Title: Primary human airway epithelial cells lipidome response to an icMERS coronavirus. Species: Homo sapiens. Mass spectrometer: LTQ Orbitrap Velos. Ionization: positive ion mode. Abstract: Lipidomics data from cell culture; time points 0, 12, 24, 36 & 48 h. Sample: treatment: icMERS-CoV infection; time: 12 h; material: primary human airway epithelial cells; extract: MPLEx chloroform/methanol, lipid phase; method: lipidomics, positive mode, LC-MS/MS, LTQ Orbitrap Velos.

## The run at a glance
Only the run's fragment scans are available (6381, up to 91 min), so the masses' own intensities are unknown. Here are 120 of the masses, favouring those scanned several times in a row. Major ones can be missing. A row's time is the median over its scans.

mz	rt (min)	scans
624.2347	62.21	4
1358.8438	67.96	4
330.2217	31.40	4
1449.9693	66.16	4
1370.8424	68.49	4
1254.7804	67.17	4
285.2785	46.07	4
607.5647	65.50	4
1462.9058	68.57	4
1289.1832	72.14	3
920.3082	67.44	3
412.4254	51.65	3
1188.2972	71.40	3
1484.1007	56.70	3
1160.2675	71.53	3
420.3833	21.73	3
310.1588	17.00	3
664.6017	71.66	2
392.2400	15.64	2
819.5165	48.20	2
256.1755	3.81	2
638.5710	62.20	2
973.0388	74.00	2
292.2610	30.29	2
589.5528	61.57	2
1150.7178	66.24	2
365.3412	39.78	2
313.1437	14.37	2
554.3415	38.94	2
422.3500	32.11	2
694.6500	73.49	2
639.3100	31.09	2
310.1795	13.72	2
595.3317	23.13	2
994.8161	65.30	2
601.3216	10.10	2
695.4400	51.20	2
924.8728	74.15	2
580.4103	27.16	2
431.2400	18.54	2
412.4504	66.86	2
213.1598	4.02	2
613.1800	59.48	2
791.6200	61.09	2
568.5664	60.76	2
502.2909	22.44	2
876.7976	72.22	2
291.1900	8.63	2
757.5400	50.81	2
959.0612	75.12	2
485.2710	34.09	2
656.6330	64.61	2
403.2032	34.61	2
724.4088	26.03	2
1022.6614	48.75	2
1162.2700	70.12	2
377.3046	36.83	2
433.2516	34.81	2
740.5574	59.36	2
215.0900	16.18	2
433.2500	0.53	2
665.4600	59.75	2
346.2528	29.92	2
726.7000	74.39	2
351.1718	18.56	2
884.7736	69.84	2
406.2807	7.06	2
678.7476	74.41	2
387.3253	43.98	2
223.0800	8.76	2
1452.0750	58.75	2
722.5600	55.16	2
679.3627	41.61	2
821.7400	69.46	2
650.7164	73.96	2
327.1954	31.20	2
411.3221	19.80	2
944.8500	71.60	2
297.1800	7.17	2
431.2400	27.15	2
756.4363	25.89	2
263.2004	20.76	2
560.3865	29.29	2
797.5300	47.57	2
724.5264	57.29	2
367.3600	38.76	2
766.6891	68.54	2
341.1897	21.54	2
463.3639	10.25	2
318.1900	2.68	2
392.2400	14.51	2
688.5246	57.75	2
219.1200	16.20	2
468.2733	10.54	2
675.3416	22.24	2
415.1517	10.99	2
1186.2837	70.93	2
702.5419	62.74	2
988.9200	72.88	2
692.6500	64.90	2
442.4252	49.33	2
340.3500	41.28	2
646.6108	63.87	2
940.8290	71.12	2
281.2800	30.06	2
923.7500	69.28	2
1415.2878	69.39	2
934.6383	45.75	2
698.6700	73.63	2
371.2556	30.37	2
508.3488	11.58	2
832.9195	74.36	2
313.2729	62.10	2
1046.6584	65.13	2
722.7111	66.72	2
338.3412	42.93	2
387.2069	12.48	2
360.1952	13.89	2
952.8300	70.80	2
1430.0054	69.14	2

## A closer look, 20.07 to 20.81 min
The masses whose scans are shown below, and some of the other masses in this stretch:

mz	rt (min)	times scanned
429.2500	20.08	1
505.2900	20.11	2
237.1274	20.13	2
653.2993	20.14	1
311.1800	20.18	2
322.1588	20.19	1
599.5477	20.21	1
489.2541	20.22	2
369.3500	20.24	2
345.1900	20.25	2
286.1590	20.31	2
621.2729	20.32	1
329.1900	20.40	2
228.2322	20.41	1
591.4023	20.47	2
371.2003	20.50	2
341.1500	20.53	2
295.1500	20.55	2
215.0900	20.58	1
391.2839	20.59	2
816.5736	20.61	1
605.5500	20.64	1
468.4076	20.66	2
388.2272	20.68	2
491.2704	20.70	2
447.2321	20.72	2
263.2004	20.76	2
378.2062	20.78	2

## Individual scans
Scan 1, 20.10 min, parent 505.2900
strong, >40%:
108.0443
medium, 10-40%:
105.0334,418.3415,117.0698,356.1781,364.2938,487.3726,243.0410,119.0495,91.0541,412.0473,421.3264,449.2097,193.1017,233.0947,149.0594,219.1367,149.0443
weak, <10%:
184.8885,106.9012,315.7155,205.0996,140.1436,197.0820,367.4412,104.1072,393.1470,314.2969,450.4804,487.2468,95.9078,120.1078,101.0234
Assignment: Fragments with one fitting formula: 140.1436 C9H18N+, 117.0698 C9H9+, 104.1072 C5H14NO+, 101.0234 C4H5O3+, 91.0541 C7H7+. Often a marker: 91.0541 (benzyl or tropylium); isomers are possible. Formula: undetermined. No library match.

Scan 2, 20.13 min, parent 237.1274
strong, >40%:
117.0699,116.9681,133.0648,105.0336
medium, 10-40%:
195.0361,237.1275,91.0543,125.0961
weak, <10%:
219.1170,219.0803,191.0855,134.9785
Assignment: The ion is C17H17O+.
Candidates, with the chance of each:
- 1-Pentanone, 3-hydroxy-1,5-diphenyl-, O=C(CC(O)CCc1ccccc1)c1ccccc1 as [M+H-H2O]+: 0.11
- 1,5-diphenylpent-4-en-1-one, O=C(CCC=Cc1ccccc1)c1ccccc1 as [M+H]+: 0.06
- 1,3-diphenylpent-4-en-1-one, C=CC(CC(=O)c1ccccc1)c1ccccc1 as [M+H]+: 0.05
- other: 0.78
Peak formulas, by exact mass:
- m/z 237.1275 C17H17O+ (precursor)
- m/z 219.1170 C17H15+ loss of H2O
- m/z 191.0855 C15H11+ loss of C2H6O
- m/z 133.0648 C9H9O+
- m/z 117.0699 C9H9+
- m/z 105.0336 C7H5O+
- m/z 91.0543 C7H7+

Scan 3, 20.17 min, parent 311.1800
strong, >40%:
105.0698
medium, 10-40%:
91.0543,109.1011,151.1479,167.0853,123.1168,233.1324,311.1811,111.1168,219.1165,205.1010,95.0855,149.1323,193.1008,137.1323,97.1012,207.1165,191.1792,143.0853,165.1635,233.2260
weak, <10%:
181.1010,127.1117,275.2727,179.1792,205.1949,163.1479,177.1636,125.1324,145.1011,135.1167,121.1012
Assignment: Losses from the precursor: C6H6 to 233.1324. Formula candidates: C24H23+ 0.51. Assuming C24H23+: fragment formulas: 233.1324 C18H17+, 219.1165 C17H15+, 207.1165 C16H15+, 205.1010 C16H13+, 193.1008 C15H13+, 181.1010 C14H13+, 167.0853 C13H11+, 145.1011 C11H13+, 143.0853 C11H11+, 135.1167 C10H15+, 123.1168 C9H15+, 121.1012 C9H13+, 111.1168 C8H15+, 109.1011 C8H13+, 105.0698 C8H9+, 97.1012 C7H13+, 95.0855 C7H11+, 91.0543 C7H7+. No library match.

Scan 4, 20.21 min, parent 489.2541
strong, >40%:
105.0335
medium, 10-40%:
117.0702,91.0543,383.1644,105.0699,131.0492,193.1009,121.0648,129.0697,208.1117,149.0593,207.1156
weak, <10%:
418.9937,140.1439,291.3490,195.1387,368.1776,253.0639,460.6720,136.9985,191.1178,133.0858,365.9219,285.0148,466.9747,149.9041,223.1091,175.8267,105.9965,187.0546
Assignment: Fragments with one fitting formula: 140.1439 C9H18N+, 129.0697 C10H9+, 117.0702 C9H9+, 105.0699 C8H9+, 91.0543 C7H7+. Often a marker: 91.0543 (benzyl or tropylium); isomers are possible. Formula candidates: C21H37N4O9+ 0.08. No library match.

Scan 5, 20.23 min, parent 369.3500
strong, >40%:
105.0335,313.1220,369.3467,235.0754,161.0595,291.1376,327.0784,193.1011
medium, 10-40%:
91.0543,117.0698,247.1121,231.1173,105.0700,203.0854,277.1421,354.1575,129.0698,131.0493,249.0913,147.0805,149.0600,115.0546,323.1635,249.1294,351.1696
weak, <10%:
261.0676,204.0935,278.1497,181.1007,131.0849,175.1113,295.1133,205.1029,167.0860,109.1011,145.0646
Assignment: Fragments with one fitting formula: 131.0849 C10H11+, 129.0698 C10H9+, 117.0698 C9H9+, 115.0546 C9H7+, 109.1011 C8H13+, 105.0700 C8H9+, 91.0543 C7H7+. Often a marker: 91.0543 (benzyl or tropylium); isomers are possible. Formula: undetermined. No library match.

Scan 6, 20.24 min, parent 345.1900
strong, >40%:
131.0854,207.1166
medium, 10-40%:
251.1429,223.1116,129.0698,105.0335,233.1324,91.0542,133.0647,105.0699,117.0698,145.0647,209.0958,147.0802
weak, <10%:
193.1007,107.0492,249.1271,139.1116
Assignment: Fragments with one fitting formula: 131.0854 C10H11+, 129.0698 C10H9+, 117.0698 C9H9+, 105.0699 C8H9+, 91.0542 C7H7+. Often a marker: 91.0542 (benzyl or tropylium); isomers are possible. Formula: undetermined. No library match.

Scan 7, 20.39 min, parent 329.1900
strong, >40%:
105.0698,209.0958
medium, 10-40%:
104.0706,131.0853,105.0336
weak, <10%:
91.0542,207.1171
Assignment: Tentative composition C24H25O+.
Peak formulas, by exact mass:
- m/z 209.0958 C15H13O+
- m/z 207.1171 C16H15+
- m/z 131.0853 C10H11+
- m/z 105.0698 C8H9+
- m/z 105.0336 C7H5O+
- m/z 91.0542 C7H7+

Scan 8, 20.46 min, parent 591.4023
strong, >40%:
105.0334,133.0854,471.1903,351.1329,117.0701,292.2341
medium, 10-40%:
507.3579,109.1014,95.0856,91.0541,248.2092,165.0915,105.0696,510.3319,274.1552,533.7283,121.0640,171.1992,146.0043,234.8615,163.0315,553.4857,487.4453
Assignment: Fragments with one fitting formula: 117.0701 C9H9+, 109.1014 C8H13+, 105.0696 C8H9+, 95.0856 C7H11+, 91.0541 C7H7+. Often a marker: 91.0541 (benzyl or tropylium); isomers are possible. Formula: undetermined. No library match.

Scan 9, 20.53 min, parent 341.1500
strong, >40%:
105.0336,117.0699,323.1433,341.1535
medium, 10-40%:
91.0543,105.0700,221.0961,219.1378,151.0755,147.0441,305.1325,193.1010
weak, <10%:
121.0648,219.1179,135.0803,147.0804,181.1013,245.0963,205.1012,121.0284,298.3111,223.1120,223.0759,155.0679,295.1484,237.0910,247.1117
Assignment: Fragments with one fitting formula: 117.0699 C9H9+, 105.0700 C8H9+, 91.0543 C7H7+. Often a marker: 91.0543 (benzyl or tropylium); isomers are possible. Formula: undetermined. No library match.

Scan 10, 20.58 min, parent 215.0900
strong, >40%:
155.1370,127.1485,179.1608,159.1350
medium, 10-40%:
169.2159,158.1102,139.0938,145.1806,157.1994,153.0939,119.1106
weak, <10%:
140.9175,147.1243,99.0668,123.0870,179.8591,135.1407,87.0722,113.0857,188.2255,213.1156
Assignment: Fragments with one fitting formula: 147.1243 C5H15N4O+. Formula: undetermined. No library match.

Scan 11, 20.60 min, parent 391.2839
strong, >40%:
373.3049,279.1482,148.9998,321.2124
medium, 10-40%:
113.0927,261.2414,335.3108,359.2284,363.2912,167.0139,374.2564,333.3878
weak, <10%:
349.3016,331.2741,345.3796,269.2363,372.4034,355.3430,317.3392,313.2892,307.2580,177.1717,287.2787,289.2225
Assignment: Tentative composition C24H39O4+. This scan alone may not settle the call. Much of the strong signal is not assigned to this ion.

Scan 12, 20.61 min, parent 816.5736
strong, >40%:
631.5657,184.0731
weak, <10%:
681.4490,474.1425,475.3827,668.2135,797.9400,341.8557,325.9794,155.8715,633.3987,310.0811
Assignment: Level 3: PS 38:2 | C44H82NO10P | [M+H]+.
Peak formulas, by exact mass:
- m/z 631.5657 C41H75O4+

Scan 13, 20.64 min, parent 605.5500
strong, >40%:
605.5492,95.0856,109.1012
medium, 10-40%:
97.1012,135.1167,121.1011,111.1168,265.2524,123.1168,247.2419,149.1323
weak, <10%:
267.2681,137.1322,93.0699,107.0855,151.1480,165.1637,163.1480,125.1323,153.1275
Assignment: The ion is C39H73O4+. Likely class: Glycerolipids.
Peak formulas, by exact mass:
- m/z 605.5492 C39H73O4+ (precursor)
- m/z 267.2681 C18H35O+
- m/z 265.2524 C18H33O+
- m/z 247.2419 C18H31+
- m/z 165.1637 C12H21+
- m/z 163.1480 C12H19+
- m/z 153.1275 C10H17O+
- m/z 151.1480 C11H19+
- m/z 149.1323 C11H17+
- m/z 137.1322 C10H17+
- m/z 135.1167 C10H15+
- m/z 125.1323 C9H17+
- m/z 123.1168 C9H15+
- m/z 121.1011 C9H13+
- m/z 111.1168 C8H15+
- m/z 109.1012 C8H13+
- m/z 107.0855 C8H11+
- m/z 97.1012 C7H13+
- m/z 95.0856 C7H11+
- m/z 93.0699 C7H9+

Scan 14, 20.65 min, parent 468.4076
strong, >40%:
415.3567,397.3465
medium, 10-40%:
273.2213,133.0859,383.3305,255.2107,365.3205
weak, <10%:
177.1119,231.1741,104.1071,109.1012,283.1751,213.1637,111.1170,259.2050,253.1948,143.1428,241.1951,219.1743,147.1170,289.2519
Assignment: Fragments with one fitting formula: 111.1170 C8H15+, 109.1012 C8H13+, 104.1071 C5H14NO+. Formula: undetermined. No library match.

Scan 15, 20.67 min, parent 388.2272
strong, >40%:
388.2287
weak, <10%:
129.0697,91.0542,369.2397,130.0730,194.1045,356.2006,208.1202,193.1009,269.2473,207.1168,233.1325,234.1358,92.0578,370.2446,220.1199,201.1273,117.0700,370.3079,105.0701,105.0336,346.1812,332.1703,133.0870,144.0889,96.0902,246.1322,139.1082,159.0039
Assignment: Tentative composition C26H30NO2+.
Candidates for C26H29NO2 [M+H]+, with the chance of each:
- Droloxifene, CCC(=C(c1ccc(OCCN(C)C)cc1)c1cccc(O)c1)c1ccccc1: 0.07
- 4-Hydroxytamoxifen, CCC(=C(c1ccc(O)cc1)c1ccc(OCCN(C)C)cc1)c1ccccc1: 0.05
- tamoxifen N-oxide, CCC(=C(c1ccccc1)c1ccc(OCC[N+](C)(C)[O-])cc1)c1ccccc1: 0.03
- other: 0.85
Peak formulas, by exact mass:
- m/z 388.2287 C26H30NO2+ (precursor)
- m/z 356.2006 C25H26NO+ loss of CH4O
- m/z 346.1812 C23H24NO2+ loss of C3H6
- m/z 233.1325 C18H17+
- m/z 207.1168 C16H15+
- m/z 201.1273 C14H17O+
- m/z 193.1009 C15H13+
- m/z 129.0697 C10H9+
- m/z 117.0700 C9H9+
- m/z 105.0701 C8H9+
- m/z 105.0336 C7H5O+
- m/z 91.0542 C7H7+

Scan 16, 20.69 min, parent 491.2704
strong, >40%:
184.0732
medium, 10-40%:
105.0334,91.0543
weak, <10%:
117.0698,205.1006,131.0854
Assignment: Fragments with one fitting formula: 117.0698 C9H9+, 91.0543 C7H7+. Formula: undetermined. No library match.

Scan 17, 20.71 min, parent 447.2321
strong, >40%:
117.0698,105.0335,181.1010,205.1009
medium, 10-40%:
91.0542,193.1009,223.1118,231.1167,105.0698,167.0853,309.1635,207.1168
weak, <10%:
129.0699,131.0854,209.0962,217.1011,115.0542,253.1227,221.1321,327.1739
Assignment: Fragments with one fitting formula: 131.0854 C10H11+, 129.0699 C10H9+, 117.0698 C9H9+, 105.0698 C8H9+, 91.0542 C7H7+. Often a marker: 91.0542 (benzyl or tropylium); isomers are possible. Formula candidates: C32H31O2+ 0.42. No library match.

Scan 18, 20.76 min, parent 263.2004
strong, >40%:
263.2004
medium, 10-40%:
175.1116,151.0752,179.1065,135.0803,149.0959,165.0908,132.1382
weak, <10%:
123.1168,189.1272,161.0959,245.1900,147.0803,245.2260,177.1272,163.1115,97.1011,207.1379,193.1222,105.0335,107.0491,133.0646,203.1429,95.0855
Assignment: The ion is C17H27O2+.
Peak formulas, by exact mass:
- m/z 263.2004 C17H27O2+ (precursor)
- m/z 245.1900 C17H25O+ loss of H2O
- m/z 207.1379 C13H19O2+ loss of C4H8
- m/z 203.1429 C14H19O+ loss of C3H8O
- m/z 193.1222 C12H17O2+ loss of C5H10
- m/z 189.1272 C13H17O+ loss of C4H10O
- m/z 179.1065 C11H15O2+ loss of C6H12
- m/z 177.1272 C12H17O+ loss of C5H10O
- m/z 175.1116 C12H15O+ loss of C5H12O
- m/z 165.0908 C10H13O2+ loss of C7H14
- m/z 163.1115 C11H15O+
- m/z 161.0959 C11H13O+
- m/z 151.0752 C9H11O2+
- m/z 149.0959 C10H13O+
- m/z 147.0803 C10H11O+
- m/z 135.0803 C9H11O+
- m/z 133.0646 C9H9O+
- m/z 123.1168 C9H15+
- m/z 107.0491 C7H7O+
- m/z 105.0335 C7H5O+
- m/z 97.1011 C7H13+
- m/z 95.0855 C7H11+

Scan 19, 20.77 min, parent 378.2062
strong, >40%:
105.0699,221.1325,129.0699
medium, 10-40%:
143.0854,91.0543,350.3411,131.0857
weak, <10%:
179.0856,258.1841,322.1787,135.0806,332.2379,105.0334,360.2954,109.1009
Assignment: Likely formula C24H24O3 ([M+NH4]+, ion C24H28NO3+).
Peak formulas, by exact mass:
- m/z 322.1787 C21H24NO2+ loss of C3H4O
- m/z 258.1841 C17H24NO+
- m/z 221.1325 C17H17+
- m/z 179.0856 C14H11+
- m/z 143.0854 C11H11+
- m/z 135.0806 C9H11O+
- m/z 131.0857 C10H11+
- m/z 129.0699 C10H9+
- m/z 109.1009 C8H13+
- m/z 105.0699 C8H9+
- m/z 105.0334 C7H5O+
- m/z 91.0543 C7H7+

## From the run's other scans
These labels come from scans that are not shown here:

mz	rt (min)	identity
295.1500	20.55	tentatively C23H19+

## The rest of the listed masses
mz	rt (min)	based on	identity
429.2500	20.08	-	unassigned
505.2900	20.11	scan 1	unassigned
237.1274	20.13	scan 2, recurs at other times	C17H17O+ (perhaps background, or a peak's tail)
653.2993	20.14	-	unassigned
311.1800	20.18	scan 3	unassigned
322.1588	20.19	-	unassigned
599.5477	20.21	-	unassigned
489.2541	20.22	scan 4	unassigned
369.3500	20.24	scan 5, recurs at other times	unassigned (perhaps background, or a peak's tail)
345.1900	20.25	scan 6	unassigned
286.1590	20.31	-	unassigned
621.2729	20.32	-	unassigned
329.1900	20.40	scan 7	tentatively C24H25O+
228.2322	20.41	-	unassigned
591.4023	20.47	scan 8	unassigned
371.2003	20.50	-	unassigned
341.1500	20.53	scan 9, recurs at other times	unassigned (perhaps background, or a peak's tail)
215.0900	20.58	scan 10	unassigned
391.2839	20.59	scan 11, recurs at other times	tentatively C24H39O4+ (the spectrum may be mixed) (perhaps background, or a peak's tail)
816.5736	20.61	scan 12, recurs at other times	PS 38:2, C44H82NO10P [M+H]+ (perhaps background, or a peak's tail)
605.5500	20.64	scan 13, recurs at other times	C39H73O4+ (perhaps background, or a peak's tail)
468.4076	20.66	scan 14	unassigned
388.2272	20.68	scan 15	tentatively C26H30NO2+
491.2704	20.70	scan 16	unassigned
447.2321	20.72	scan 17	unassigned
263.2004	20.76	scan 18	C17H27O2+
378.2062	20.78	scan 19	probably C24H24O3 [M+NH4]+